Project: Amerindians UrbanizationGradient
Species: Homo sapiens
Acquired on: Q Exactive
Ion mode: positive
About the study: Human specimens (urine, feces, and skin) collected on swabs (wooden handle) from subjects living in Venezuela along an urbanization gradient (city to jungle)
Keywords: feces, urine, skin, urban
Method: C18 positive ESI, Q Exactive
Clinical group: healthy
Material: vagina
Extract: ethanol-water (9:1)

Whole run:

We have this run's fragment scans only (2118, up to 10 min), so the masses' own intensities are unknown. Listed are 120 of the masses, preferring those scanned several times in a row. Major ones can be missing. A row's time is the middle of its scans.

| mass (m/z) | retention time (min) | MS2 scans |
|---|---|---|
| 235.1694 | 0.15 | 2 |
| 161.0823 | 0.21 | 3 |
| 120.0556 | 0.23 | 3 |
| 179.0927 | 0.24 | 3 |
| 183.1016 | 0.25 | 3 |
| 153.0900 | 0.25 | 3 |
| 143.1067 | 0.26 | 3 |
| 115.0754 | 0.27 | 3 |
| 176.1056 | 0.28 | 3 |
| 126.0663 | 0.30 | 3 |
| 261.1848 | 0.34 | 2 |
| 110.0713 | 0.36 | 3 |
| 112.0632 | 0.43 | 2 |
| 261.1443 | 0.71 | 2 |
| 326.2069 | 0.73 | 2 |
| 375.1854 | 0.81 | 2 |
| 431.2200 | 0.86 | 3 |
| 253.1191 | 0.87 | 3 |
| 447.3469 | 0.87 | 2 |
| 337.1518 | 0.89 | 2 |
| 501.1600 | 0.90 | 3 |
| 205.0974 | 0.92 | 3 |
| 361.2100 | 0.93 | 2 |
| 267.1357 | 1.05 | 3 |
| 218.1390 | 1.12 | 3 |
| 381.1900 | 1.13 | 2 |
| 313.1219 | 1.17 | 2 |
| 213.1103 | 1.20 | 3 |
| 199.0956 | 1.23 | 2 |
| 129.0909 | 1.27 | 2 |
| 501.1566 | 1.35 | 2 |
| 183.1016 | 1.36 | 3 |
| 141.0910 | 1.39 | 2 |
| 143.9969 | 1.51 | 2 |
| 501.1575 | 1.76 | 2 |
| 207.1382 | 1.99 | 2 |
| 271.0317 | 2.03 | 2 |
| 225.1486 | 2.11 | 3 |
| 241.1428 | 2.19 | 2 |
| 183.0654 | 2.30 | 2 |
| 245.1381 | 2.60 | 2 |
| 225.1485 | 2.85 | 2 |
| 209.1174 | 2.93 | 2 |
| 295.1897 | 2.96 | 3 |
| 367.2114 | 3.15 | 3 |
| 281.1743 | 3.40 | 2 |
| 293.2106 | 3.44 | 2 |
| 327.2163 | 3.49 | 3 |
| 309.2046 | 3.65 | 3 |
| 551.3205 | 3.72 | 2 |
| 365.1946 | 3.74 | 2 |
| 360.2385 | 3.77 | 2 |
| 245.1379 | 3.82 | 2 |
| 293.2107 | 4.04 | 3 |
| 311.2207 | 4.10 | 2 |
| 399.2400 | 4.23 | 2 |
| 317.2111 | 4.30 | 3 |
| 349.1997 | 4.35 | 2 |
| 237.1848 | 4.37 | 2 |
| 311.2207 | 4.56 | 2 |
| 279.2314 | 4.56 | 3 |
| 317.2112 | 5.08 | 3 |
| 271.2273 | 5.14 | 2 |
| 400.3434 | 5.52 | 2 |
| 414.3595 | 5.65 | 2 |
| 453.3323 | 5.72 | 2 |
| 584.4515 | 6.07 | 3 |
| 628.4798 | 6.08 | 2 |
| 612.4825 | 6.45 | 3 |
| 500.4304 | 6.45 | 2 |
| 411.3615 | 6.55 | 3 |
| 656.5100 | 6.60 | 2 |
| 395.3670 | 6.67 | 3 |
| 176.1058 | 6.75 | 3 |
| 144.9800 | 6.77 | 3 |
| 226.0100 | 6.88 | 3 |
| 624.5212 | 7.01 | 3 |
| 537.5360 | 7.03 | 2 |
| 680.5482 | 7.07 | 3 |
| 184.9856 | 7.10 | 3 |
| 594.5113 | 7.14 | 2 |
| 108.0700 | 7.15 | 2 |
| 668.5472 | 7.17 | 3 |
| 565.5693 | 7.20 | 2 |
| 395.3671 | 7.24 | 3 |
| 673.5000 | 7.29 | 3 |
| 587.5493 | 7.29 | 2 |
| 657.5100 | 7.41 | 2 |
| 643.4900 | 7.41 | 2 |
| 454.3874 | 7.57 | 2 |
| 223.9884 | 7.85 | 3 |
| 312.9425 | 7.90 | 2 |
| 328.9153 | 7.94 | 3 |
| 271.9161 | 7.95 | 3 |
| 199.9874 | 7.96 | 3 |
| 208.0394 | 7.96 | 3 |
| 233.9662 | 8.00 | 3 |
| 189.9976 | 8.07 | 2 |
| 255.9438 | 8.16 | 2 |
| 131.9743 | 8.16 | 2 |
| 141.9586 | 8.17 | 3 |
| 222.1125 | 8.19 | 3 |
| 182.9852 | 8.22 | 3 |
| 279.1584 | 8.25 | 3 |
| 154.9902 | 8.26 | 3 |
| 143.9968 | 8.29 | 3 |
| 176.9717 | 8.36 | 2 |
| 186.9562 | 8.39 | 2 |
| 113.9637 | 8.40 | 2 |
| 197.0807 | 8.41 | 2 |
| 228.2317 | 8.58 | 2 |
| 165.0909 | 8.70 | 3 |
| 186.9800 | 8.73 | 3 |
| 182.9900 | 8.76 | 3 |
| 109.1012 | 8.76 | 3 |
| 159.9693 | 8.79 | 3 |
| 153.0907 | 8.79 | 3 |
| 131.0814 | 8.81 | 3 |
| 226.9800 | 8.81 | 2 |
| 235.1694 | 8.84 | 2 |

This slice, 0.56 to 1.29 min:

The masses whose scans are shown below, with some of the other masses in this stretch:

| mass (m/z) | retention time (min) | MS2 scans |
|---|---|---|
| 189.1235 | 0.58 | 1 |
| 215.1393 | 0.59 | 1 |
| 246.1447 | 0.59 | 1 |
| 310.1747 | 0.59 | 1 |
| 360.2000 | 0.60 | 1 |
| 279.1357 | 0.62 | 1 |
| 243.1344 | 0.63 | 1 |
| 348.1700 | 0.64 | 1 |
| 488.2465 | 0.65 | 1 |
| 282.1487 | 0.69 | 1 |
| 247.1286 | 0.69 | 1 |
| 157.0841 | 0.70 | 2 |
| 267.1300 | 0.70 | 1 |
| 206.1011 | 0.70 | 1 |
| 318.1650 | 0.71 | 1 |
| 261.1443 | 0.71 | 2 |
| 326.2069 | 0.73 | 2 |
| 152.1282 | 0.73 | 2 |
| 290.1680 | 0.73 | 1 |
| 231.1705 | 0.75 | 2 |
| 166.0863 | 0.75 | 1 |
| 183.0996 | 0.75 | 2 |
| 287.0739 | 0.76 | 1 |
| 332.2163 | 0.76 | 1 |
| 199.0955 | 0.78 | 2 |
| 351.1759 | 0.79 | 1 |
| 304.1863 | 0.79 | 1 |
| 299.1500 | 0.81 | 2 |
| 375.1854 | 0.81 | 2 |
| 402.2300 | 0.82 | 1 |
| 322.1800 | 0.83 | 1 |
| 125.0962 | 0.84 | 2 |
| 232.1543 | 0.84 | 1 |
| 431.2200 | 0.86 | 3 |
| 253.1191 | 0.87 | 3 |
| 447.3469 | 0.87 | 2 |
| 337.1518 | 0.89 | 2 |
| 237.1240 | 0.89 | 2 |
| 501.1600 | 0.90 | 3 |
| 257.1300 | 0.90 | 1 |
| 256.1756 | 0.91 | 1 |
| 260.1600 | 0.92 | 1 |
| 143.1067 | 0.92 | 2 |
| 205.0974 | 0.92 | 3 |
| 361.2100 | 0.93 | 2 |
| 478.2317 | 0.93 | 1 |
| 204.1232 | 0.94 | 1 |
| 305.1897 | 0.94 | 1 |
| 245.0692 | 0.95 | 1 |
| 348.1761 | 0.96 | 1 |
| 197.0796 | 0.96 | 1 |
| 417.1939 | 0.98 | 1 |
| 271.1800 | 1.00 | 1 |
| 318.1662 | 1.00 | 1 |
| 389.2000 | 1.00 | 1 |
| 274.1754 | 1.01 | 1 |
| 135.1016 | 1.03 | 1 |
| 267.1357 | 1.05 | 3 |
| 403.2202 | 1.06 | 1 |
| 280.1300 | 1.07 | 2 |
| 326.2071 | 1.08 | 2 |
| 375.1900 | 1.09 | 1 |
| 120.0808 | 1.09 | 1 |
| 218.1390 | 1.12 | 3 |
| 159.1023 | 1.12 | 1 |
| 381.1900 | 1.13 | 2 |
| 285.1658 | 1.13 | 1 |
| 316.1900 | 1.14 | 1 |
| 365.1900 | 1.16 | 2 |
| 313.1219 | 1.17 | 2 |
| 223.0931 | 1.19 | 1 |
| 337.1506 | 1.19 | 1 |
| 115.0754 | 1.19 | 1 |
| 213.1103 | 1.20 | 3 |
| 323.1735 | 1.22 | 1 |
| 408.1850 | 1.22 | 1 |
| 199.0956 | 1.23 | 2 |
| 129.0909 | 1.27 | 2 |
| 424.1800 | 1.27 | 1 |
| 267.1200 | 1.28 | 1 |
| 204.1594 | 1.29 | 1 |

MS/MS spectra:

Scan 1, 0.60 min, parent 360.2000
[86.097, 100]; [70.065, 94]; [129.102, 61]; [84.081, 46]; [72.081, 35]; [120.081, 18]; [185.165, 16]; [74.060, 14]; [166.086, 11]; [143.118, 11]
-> By mass alone: 120.081 C8H10N+, 86.097 C5H12N+, 84.081 C5H10N+, 74.060 C3H8NO+, 72.081 C4H10N+, 70.065 C4H8N+. Possible markers: 120.081 (phenylalanine immonium), 86.097 (leucine or isoleucine immonium), 84.081 (lysine or pipecolate immonium).

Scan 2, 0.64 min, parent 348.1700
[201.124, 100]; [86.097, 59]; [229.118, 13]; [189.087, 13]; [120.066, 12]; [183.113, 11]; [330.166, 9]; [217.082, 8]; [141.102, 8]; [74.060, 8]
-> By mass alone: 120.066 C4H10NO3+, 86.097 C5H12N+, 74.060 C3H8NO+. Possible markers: 86.097 (leucine or isoleucine immonium).

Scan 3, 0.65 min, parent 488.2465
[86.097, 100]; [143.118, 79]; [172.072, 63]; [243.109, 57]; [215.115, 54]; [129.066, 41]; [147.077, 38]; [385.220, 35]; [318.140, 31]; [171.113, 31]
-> By mass alone: 147.077 C5H11N2O3+, 129.066 C5H9N2O2+, 86.097 C5H12N+. Possible markers: 86.097 (leucine or isoleucine immonium).

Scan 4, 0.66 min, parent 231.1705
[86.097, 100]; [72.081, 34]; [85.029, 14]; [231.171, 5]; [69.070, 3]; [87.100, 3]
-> [M+H]+ of C11H22N2O3; a weak lead is H-Ile-Val-OH, CCC(C)C(N)C(=O)NC(C(=O)O)C(C)C or something close to it. Likely class: Carboxylic acids and derivatives.
Peak formulas, by exact mass:
- 72.081 = C4H10N+
- 85.029 = C4H5O2+
- 86.097 = C5H12N+
- 231.171 = C11H23N2O3+ precursor

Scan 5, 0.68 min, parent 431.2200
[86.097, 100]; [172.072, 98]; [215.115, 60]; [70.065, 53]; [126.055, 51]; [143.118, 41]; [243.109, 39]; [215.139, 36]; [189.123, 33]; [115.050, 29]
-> By mass alone: 115.050 C4H7N2O2+, 86.097 C5H12N+, 70.065 C4H8N+. Possible markers: 86.097 (leucine or isoleucine immonium), 70.065 (proline immonium).

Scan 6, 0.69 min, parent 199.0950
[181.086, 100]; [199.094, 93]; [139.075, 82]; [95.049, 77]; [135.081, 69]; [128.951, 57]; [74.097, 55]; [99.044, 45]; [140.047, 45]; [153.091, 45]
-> No annotation.

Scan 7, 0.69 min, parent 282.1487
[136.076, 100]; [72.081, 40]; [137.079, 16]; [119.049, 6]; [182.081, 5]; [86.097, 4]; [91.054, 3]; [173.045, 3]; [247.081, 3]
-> Ranked ion formulas (unconfirmed): C18H20NO2+, score 0.54. The first would be C18H19NO2 as [M+H]+. If C18H20NO2+: assigned ions: 136.076 C8H10NO+, 119.049 C8H7O+, 72.081 C4H10N+. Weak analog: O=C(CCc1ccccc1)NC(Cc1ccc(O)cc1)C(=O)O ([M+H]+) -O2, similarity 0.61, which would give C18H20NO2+.

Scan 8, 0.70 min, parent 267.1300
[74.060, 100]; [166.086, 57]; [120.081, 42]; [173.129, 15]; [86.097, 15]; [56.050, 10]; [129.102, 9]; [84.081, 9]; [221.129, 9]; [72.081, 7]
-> By mass alone: 86.097 C5H12N+, 84.081 C5H10N+, 74.060 C3H8NO+, 72.081 C4H10N+, 56.050 C3H6N+.

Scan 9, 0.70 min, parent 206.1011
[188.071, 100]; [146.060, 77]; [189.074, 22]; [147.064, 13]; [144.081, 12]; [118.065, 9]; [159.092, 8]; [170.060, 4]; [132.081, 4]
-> [M+H]+ of C11H12N2O2, probably Tryptophan, NC(Cc1c[nH]c2ccccc12)C(=O)O. The selected precursor is its M+1 isotope peak.

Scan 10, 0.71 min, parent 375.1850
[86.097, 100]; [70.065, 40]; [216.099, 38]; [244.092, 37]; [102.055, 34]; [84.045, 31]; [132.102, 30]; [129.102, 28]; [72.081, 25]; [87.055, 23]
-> [M+H]+ of C15H26N4O7; a weak lead is Asn-Glu-Ile, CCC(C)C(NC(=O)C(CCC(=O)O)NC(=O)C(N)CC(N)=O)C(=O)O or something close to it.
Peak formulas, by exact mass:
- 70.065 = C4H8N+
- 72.081 = C4H10N+
- 84.045 = C4H6NO+
- 86.097 = C5H12N+
- 87.055 = C3H7N2O+
- 102.055 = C4H8NO2+
- 129.102 = C6H13N2O+
- 132.102 = C6H14NO2+
- 216.099 = C8H14N3O4+
- 244.092 = C9H14N3O5+
Candidates for C15H26N4O7 [M+H]+, with the chance of each:
- Asn-Glu-Ile, CCC(C)C(NC(=O)C(CCC(=O)O)NC(=O)C(N)CC(N)=O)C(=O)O 0.34
- Asn-Glu-Leu, CC(C)CC(NC(=O)C(CCC(=O)O)NC(=O)C(N)CC(N)=O)C(=O)O 0.03
- other 0.63

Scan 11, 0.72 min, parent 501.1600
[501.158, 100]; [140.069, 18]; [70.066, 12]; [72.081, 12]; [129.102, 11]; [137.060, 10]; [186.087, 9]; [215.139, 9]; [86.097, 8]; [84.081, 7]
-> By mass alone: 86.097 C5H12N+, 84.081 C5H10N+, 72.081 C4H10N+, 70.066 C4H8N+. Possible markers: 86.097 (leucine or isoleucine immonium), 84.081 (lysine or pipecolate immonium), 70.066 (proline immonium).

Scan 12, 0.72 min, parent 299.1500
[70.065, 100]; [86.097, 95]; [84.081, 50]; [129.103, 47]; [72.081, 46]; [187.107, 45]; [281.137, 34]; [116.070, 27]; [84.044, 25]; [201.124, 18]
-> Ranked ion formulas (unconfirmed): C16H19N4O2+, score 0.58. The first would be C16H18N4O2 as [M+H]+. If C16H19N4O2+: fragment formulas: 129.103 C6H13N2O+, 116.070 C5H10NO2+, 86.097 C5H12N+, 84.081 C5H10N+, 84.044 C4H6NO+, 72.081 C4H10N+, 70.065 C4H8N+.

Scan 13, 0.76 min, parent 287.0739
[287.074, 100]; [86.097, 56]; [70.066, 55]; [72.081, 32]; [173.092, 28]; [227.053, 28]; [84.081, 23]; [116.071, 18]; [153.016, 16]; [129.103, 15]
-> Mass differences fit C2H4O2 to 227.053. By mass alone: 116.071 C5H10NO2+, 86.097 C5H12N+, 84.081 C5H10N+, 72.081 C4H10N+, 70.066 C4H8N+. Possible markers: 86.097 (leucine or isoleucine immonium), 84.081 (lysine or pipecolate immonium), 70.066 (proline immonium).

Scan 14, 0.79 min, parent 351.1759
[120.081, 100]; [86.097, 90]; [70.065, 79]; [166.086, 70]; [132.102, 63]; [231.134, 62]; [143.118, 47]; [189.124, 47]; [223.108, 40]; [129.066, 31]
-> C14H27N2O8+; most likely C14H26N2O8 as [M+H]+. No structure assigned.
Peak formulas, by exact mass:
- 70.065 = C4H8N+
- 86.097 = C5H12N+
- 120.081 = C8H10N+
- 129.066 = C5H9N2O2+
- 132.102 = C6H14NO2+
- 143.118 = C7H15N2O+
- 166.086 = C9H12NO2+
- 189.124 = C8H17N2O3+
- 223.108 = C11H15N2O3+
- 231.134 = C10H19N2O4+

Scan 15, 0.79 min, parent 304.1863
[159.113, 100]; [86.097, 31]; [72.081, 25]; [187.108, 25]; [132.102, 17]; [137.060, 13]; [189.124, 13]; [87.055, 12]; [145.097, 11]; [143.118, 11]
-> C13H26N3O5+; most likely C13H25N3O5 as [M+H]+. No structure assigned.
Peak formulas, by exact mass:
- 72.081 = C4H10N+
- 86.097 = C5H12N+
- 87.055 = C3H7N2O+
- 132.102 = C6H14NO2+
- 137.060 = C8H9O2+
- 143.118 = C7H15N2O+
- 145.097 = C6H13N2O2+
- 159.113 = C7H15N2O2+
- 187.108 = C8H15N2O3+
- 189.124 = C8H17N2O3+
Candidates for C13H25N3O5 [M+H]+, with the chance of each:
- Ser-Val-Val, CC(C)C(NC(=O)C(NC(=O)C(N)CO)C(C)C)C(=O)O 0.32
- other 0.68

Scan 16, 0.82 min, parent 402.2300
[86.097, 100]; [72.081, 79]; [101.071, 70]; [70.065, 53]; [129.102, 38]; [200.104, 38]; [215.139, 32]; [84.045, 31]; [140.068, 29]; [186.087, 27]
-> By mass alone: 101.071 C4H9N2O+, 86.097 C5H12N+, 84.045 C4H6NO+, 72.081 C4H10N+, 70.065 C4H8N+. Possible markers: 86.097 (leucine or isoleucine immonium), 84.045 (glutamate or glutamine fragment), 70.065 (proline immonium).

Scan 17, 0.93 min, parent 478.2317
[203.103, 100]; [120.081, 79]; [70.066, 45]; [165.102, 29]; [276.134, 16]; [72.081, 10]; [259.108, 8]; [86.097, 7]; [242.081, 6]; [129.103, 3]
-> C22H32N5O7+; most likely C22H31N5O7 as [M+H]+. No structure assigned. Likely class: Polypeptides.
Peak formulas, by exact mass:
- 70.066 = C4H8N+
- 72.081 = C4H10N+
- 86.097 = C5H12N+
- 120.081 = C8H10N+
- 165.102 = C9H13N2O+
- 203.103 = C8H15N2O4+
- 242.081 = C14H12NO3+
- 259.108 = C14H15N2O3+
- 276.134 = C14H18N3O3+
Candidates for C22H31N5O7 [M+H]+, with the chance of each:
- NC(=O)CCC(NC(=O)C(N)Cc1ccccc1)C(=O)N1CCCC1C(=O)NC(CO)C(=O)O (in silico) 0.21
- other 0.79

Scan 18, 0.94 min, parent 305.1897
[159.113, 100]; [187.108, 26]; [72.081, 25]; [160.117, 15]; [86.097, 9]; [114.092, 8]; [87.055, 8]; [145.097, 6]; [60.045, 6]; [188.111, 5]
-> By mass alone: 145.097 C6H13N2O2+, 87.055 C3H7N2O+, 86.097 C5H12N+, 72.081 C4H10N+, 60.045 C2H6NO+. Ranked ion formulas (unconfirmed): C14H29N2O3S+, score 0.17.

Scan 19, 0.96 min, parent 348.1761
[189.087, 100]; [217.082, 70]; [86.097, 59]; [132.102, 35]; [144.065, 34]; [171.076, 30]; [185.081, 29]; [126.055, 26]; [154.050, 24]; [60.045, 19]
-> C14H26N3O7+; most likely C14H25N3O7 as [M+H]+. No structure assigned.
Peak formulas, by exact mass:
- 60.045 = C2H6NO+
- 86.097 = C5H12N+
- 126.055 = C6H8NO2+
- 132.102 = C6H14NO2+
- 144.065 = C6H10NO3+
- 154.050 = C7H8NO3+
- 171.076 = C7H11N2O3+
- 185.081 = C9H13O4+
- 189.087 = C7H13N2O4+
- 217.082 = C8H13N2O5+

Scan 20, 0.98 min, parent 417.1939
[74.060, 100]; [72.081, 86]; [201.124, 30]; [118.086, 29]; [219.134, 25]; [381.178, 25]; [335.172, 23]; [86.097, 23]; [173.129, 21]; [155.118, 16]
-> By mass alone: 118.086 C5H12NO2+, 86.097 C5H12N+, 74.060 C3H8NO+, 72.081 C4H10N+. Possible markers: 86.097 (leucine or isoleucine immonium).

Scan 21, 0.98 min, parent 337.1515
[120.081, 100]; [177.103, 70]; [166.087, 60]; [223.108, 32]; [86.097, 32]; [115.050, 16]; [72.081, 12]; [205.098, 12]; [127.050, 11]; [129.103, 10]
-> C15H21N4O5+; most likely C15H20N4O5 as [M+H]+. No structure assigned.
Peak formulas, by exact mass:
- 72.081 = C4H10N+
- 86.097 = C5H12N+
- 115.050 = C4H7N2O2+
- 120.081 = C8H10N+
- 127.050 = C5H7N2O2+
- 129.103 = C6H13N2O+
- 166.087 = C9H12NO2+
- 177.103 = C10H13N2O+
- 205.098 = C11H13N2O2+
- 223.108 = C11H15N2O3+

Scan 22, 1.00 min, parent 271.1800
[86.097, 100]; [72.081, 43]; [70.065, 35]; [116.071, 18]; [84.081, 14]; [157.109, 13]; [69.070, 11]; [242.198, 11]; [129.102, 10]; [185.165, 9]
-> By mass alone: 86.097 C5H12N+, 84.081 C5H10N+, 72.081 C4H10N+, 70.065 C4H8N+, 69.070 C5H9+. Possible markers: 86.097 (leucine or isoleucine immonium), 70.065 (proline immonium). Ranked ion formulas (unconfirmed): C17H23N2O+, score 0.36.

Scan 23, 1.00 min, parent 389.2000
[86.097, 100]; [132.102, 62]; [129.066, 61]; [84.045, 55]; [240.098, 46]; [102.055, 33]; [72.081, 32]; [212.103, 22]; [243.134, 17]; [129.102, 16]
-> C16H29N4O7+; most likely C16H28N4O7 as [M+H]+. No structure assigned.
Peak formulas, by exact mass:
- 72.081 = C4H10N+
- 84.045 = C4H6NO+
- 86.097 = C5H12N+
- 102.055 = C4H8NO2+
- 129.066 = C5H9N2O2+
- 129.102 = C6H13N2O+
- 132.102 = C6H14NO2+
- 212.103 = C9H14N3O3+
- 240.098 = C10H14N3O4+
- 243.134 = C11H19N2O4+
Candidates for C16H28N4O7 [M+H]+, with the chance of each:
- Gln-Glu-Ile, CCC(C)C(NC(=O)C(CCC(=O)O)NC(=O)C(N)CCC(N)=O)C(=O)O 0.06
- Glu-Gln-Ile, CCC(C)C(NC(=O)C(CCC(N)=O)NC(=O)C(N)CCC(=O)O)C(=O)O 0.04
- other 0.90

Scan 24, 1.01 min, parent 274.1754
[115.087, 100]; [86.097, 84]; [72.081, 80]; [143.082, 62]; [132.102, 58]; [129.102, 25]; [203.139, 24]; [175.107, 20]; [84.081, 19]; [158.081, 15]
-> C12H24N3O4+; most likely C12H23N3O4 as [M+H]+. No structure assigned.
Peak formulas, by exact mass:
- 72.081 = C4H10N+
- 84.081 = C5H10N+
- 86.097 = C5H12N+
- 115.087 = C5H11N2O+
- 129.102 = C6H13N2O+
- 132.102 = C6H14NO2+
- 143.082 = C6H11N2O2+
- 158.081 = C7H12NO3+
- 175.107 = C7H15N2O3+ (loss of C5H9NO)
- 203.139 = C9H19N2O3+ (loss of C3H5NO)

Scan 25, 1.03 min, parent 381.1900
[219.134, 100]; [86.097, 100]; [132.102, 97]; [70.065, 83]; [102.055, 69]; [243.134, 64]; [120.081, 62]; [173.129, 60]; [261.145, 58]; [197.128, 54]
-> C15H29N2O9+; most likely C15H28N2O9 as [M+H]+. No structure assigned. Likely class: Carboxylic acids and derivatives.
Peak formulas, by exact mass:
- 70.065 = C4H8N+
- 86.097 = C5H12N+
- 102.055 = C4H8NO2+
- 120.081 = C8H10N+
- 132.102 = C6H14NO2+
- 173.129 = C8H17N2O2+
- 197.128 = C10H17N2O2+
- 219.134 = C9H19N2O4+
- 243.134 = C11H19N2O4+
- 261.145 = C11H21N2O5+

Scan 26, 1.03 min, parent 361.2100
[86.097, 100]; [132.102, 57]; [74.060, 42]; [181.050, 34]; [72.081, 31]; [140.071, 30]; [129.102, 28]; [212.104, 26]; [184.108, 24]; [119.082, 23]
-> C15H29N4O6+; most likely C15H28N4O6 as [M+H]+. No structure assigned.
Peak formulas, by exact mass:
- 72.081 = C4H10N+
- 74.060 = C3H8NO+
- 86.097 = C5H12N+
- 119.082 = C4H11N2O2+
- 129.102 = C6H13N2O+
- 132.102 = C6H14NO2+
- 140.071 = C7H10NO2+
- 181.050 = C9H9O4+
- 184.108 = C8H14N3O2+
- 212.104 = C9H14N3O3+

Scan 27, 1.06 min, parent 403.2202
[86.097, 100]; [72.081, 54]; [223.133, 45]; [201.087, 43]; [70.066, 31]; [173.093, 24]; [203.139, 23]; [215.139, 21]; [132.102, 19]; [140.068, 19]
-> C17H31N4O7+; most likely C17H30N4O7 as [M+H]+. No structure assigned.
Peak formulas, by exact mass:
- 70.066 = C4H8N+
- 72.081 = C4H10N+
- 86.097 = C5H12N+
- 132.102 = C6H14NO2+
- 173.093 = C7H13N2O3+
- 201.087 = C8H13N2O4+
- 203.139 = C9H19N2O3+
- 215.139 = C10H19N2O3+
- 223.133 = C13H19O3+

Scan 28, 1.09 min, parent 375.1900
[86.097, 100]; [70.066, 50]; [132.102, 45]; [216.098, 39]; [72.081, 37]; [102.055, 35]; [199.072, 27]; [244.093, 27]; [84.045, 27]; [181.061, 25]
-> C15H27N4O7+; most likely C15H26N4O7 as [M+H]+. No structure assigned.
Peak formulas, by exact mass:
- 70.066 = C4H8N+
- 72.081 = C4H10N+
- 84.045 = C4H6NO+
- 86.097 = C5H12N+
- 102.055 = C4H8NO2+
- 132.102 = C6H14NO2+
- 181.061 = C8H9N2O3+
- 199.072 = C8H11N2O4+
- 216.098 = C8H14N3O4+
- 244.093 = C9H14N3O5+
Candidates for C15H26N4O7 [M+H]+, with the chance of each:
- Asn-Glu-Ile, CCC(C)C(NC(=O)C(CCC(=O)O)NC(=O)C(N)CC(N)=O)C(=O)O 0.09
- Asn-Glu-Leu, CC(C)CC(NC(=O)C(CCC(=O)O)NC(=O)C(N)CC(N)=O)C(=O)O 0.06
- other 0.85

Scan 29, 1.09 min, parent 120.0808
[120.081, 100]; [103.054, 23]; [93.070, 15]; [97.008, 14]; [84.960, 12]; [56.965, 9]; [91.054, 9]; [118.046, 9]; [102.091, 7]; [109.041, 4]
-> The ion is C8H10N+.

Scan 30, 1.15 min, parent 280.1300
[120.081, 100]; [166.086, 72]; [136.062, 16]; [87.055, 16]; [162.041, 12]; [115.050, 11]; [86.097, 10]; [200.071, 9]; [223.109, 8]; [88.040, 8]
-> C13H18N3O4+; most likely C13H17N3O4 as [M+H]+. No structure assigned.
Peak formulas, by exact mass:
- 86.097 = C5H12N+
- 87.055 = C3H7N2O+
- 88.040 = C3H6NO2+
- 115.050 = C4H7N2O2+
- 120.081 = C8H10N+
- 166.086 = C9H12NO2+
- 200.071 = C12H10NO2+
- 223.109 = C11H15N2O3+ (loss of C2H3NO)
Candidates for C13H17N3O4 [M+H]+, with the chance of each:
- Gly-Gly-Phe, NCC(=O)NCC(=O)NC(Cc1ccccc1)C(=O)O 0.24
- other 0.76

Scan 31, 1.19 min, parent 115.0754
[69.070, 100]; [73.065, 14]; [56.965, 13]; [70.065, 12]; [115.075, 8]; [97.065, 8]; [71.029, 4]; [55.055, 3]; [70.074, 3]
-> Level 2: Gamma-Caprolactone | C6H10O2 | [M+H]+ | CCC1CCC(=O)O1.
Peak formulas, by exact mass:
- 55.055 = C4H7+ (loss of C2H4O2)
- 69.070 = C5H9+ (loss of CH2O2)
- 73.065 = C4H9O+ (loss of C2H2O)
- 97.065 = C6H9O+ (loss of H2O)
- 115.075 = C6H11O2+ precursor

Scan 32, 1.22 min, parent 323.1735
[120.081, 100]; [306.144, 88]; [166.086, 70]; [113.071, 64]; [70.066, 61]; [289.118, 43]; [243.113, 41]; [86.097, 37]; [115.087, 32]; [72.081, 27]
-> C15H23N4O4+; most likely C15H22N4O4 as [M+H]+. No structure assigned.
Peak formulas, by exact mass:
- 70.066 = C4H8N+
- 72.081 = C4H10N+
- 86.097 = C5H12N+
- 113.071 = C5H9N2O+
- 115.087 = C5H11N2O+
- 120.081 = C8H10N+
- 166.086 = C9H12NO2+
- 243.113 = C14H15N2O2+
- 306.144 = C15H20N3O4+ (loss of NH3)
Candidates for C15H22N4O4 [M+H]+, with the chance of each:
- NC(=O)NCCCC(N)C(=O)NC(Cc1ccccc1)C(=O)O (in silico) 0.21
- other 0.79

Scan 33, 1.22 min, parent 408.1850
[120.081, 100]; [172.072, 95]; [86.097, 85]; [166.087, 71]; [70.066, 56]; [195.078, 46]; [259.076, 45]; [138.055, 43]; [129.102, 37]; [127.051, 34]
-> C18H26N5O6+; most likely C18H25N5O6 as [M+H]+. No structure assigned.
Peak formulas, by exact mass:
- 70.066 = C4H8N+
- 86.097 = C5H12N+
- 120.081 = C8H10N+
- 127.051 = C5H7N2O2+
- 129.102 = C6H13N2O+
- 138.055 = C7H8NO2+
- 166.087 = C9H12NO2+
- 172.072 = C6H10N3O3+
- 195.078 = C9H11N2O3+
- 259.076 = C16H9N3O+•

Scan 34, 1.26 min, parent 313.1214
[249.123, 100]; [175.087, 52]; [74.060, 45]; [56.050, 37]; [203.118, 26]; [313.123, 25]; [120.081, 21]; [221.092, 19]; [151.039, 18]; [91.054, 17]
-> C14H21N2O4S+; most likely C14H20N2O4S as [M+H]+. No structure assigned.
Peak formulas, by exact mass:
- 56.050 = C3H6N+
- 74.060 = C3H8NO+
- 91.054 = C7H7+
- 120.081 = C8H10N+
- 151.039 = C8H7O3+
- 175.087 = C10H11N2O+
- 203.118 = C12H15N2O+
- 221.092 = C11H13N2O3+ (loss of C3H8OS)
- 249.123 = C13H17N2O3+ (loss of CH4OS)
- 313.123 = C14H21N2O4S+ precursor
Candidates for C14H20N2O4S [M+H]+, with the chance of each:
- CS(=O)CCC(N)C(=O)NC(Cc1ccccc1)C(=O)O (in silico) 0.22
- other 0.78

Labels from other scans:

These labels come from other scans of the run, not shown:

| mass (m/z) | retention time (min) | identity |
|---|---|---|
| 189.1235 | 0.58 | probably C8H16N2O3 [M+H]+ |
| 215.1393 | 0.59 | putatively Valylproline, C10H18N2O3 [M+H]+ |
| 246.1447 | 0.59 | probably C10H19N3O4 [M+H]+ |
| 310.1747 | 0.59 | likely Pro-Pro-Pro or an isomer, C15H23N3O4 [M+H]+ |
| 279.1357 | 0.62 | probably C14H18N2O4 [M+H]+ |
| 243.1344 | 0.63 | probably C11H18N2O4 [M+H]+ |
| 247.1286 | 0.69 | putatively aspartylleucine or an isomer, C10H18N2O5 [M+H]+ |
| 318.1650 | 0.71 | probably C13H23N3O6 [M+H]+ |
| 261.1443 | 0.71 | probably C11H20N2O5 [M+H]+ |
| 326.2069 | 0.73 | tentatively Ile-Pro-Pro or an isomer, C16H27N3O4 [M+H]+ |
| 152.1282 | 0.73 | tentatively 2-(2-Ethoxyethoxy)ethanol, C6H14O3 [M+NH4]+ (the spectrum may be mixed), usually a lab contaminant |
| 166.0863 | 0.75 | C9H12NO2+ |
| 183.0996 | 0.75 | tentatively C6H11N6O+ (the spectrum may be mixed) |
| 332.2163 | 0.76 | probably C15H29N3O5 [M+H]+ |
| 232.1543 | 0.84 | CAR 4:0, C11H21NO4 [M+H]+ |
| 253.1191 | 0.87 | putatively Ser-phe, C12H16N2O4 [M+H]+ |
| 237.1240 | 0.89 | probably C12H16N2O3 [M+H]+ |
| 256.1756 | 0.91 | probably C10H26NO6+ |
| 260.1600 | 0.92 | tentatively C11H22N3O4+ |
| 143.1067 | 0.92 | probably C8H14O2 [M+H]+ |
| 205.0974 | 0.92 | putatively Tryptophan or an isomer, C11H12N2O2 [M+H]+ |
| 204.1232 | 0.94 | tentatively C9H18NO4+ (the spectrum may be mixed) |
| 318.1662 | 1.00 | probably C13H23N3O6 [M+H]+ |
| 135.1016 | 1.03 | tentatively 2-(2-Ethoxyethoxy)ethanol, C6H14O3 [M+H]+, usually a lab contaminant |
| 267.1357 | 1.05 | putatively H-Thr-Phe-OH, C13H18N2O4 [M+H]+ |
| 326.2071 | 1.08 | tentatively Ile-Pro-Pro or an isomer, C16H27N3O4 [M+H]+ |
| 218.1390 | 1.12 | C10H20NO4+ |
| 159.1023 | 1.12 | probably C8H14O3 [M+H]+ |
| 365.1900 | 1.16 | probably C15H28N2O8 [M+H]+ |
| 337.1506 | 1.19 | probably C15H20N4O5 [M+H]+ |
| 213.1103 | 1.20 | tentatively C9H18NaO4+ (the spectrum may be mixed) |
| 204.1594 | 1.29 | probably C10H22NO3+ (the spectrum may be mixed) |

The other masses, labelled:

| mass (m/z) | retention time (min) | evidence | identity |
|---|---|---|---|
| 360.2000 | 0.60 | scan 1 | unknown |
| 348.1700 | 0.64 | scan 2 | unknown |
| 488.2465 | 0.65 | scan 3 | unknown |
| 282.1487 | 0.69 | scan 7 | unknown |
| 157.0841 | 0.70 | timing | probably [M+Na]+ of the molecule that gives 152.1282 (tentatively 2-(2-Ethoxyethoxy)ethanol), usually a lab contaminant |
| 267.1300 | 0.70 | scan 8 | unknown |
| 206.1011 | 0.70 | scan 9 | perhaps an isotope peak of C11H13N2O2+ |
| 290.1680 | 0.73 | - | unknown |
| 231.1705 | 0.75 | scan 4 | tentatively H-Ile-Val-OH or an isomer, C11H22N2O3 [M+H]+ |
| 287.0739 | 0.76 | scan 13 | unknown |
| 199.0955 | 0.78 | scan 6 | unknown |
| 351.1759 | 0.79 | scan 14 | probably C14H26N2O8 [M+H]+ |
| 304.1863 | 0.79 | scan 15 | probably C13H25N3O5 [M+H]+ |
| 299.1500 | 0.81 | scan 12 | unknown |
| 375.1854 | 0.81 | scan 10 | tentatively Asn-Glu-Ile or an isomer, C15H26N4O7 [M+H]+ |
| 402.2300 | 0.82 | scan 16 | unknown |
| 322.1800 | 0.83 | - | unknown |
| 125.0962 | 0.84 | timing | probably [M+H-H2O]+ of the molecule that gives 143.1067 (C8H14O2) |
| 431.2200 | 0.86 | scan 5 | unknown |
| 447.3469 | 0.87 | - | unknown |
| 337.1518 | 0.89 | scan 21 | probably C15H20N4O5 [M+H]+ |
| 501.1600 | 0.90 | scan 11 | unknown |
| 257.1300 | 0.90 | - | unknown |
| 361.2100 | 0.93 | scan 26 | probably C15H28N4O6 [M+H]+ |
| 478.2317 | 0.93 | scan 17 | probably C22H31N5O7 [M+H]+ |
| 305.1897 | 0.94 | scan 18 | unknown |
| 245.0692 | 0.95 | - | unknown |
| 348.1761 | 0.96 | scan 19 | probably C14H25N3O7 [M+H]+ |
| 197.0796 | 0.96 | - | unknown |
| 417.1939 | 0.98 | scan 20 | unknown |
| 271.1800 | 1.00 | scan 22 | unknown |
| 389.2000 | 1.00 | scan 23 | probably C16H28N4O7 [M+H]+ |
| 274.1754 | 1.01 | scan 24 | probably C12H23N3O4 [M+H]+ |
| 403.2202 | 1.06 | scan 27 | probably C17H30N4O7 [M+H]+ |
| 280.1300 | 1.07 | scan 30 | probably C13H17N3O4 [M+H]+ |
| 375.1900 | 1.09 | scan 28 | probably C15H26N4O7 [M+H]+ |
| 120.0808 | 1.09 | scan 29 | probably C8H10N+ |
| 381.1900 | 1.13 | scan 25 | probably C15H28N2O9 [M+H]+ |
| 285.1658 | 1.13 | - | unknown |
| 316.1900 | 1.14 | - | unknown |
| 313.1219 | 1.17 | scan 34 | probably C14H20N2O4S [M+H]+ |
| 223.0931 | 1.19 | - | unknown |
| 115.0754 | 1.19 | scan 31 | putatively Gamma-Caprolactone, C6H10O2 [M+H]+ |
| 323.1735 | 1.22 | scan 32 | probably C15H22N4O4 [M+H]+ |
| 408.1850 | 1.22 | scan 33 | probably C18H25N5O6 [M+H]+ |
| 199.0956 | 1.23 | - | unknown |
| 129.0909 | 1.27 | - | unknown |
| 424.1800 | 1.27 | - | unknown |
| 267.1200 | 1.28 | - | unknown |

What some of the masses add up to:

- At 0.73 min, 2 masses probably come from one molecule, tentatively 2-(2-Ethoxyethoxy)ethanol (C6H14O3), usually a lab contaminant: 152.1282 [M+NH4]+ and 157.0841 [M+Na]+.
- At 0.92 min, 2 masses probably come from one molecule, C8H14O2: 143.1067 [M+H]+ and 125.0962 [M+H-H2O]+.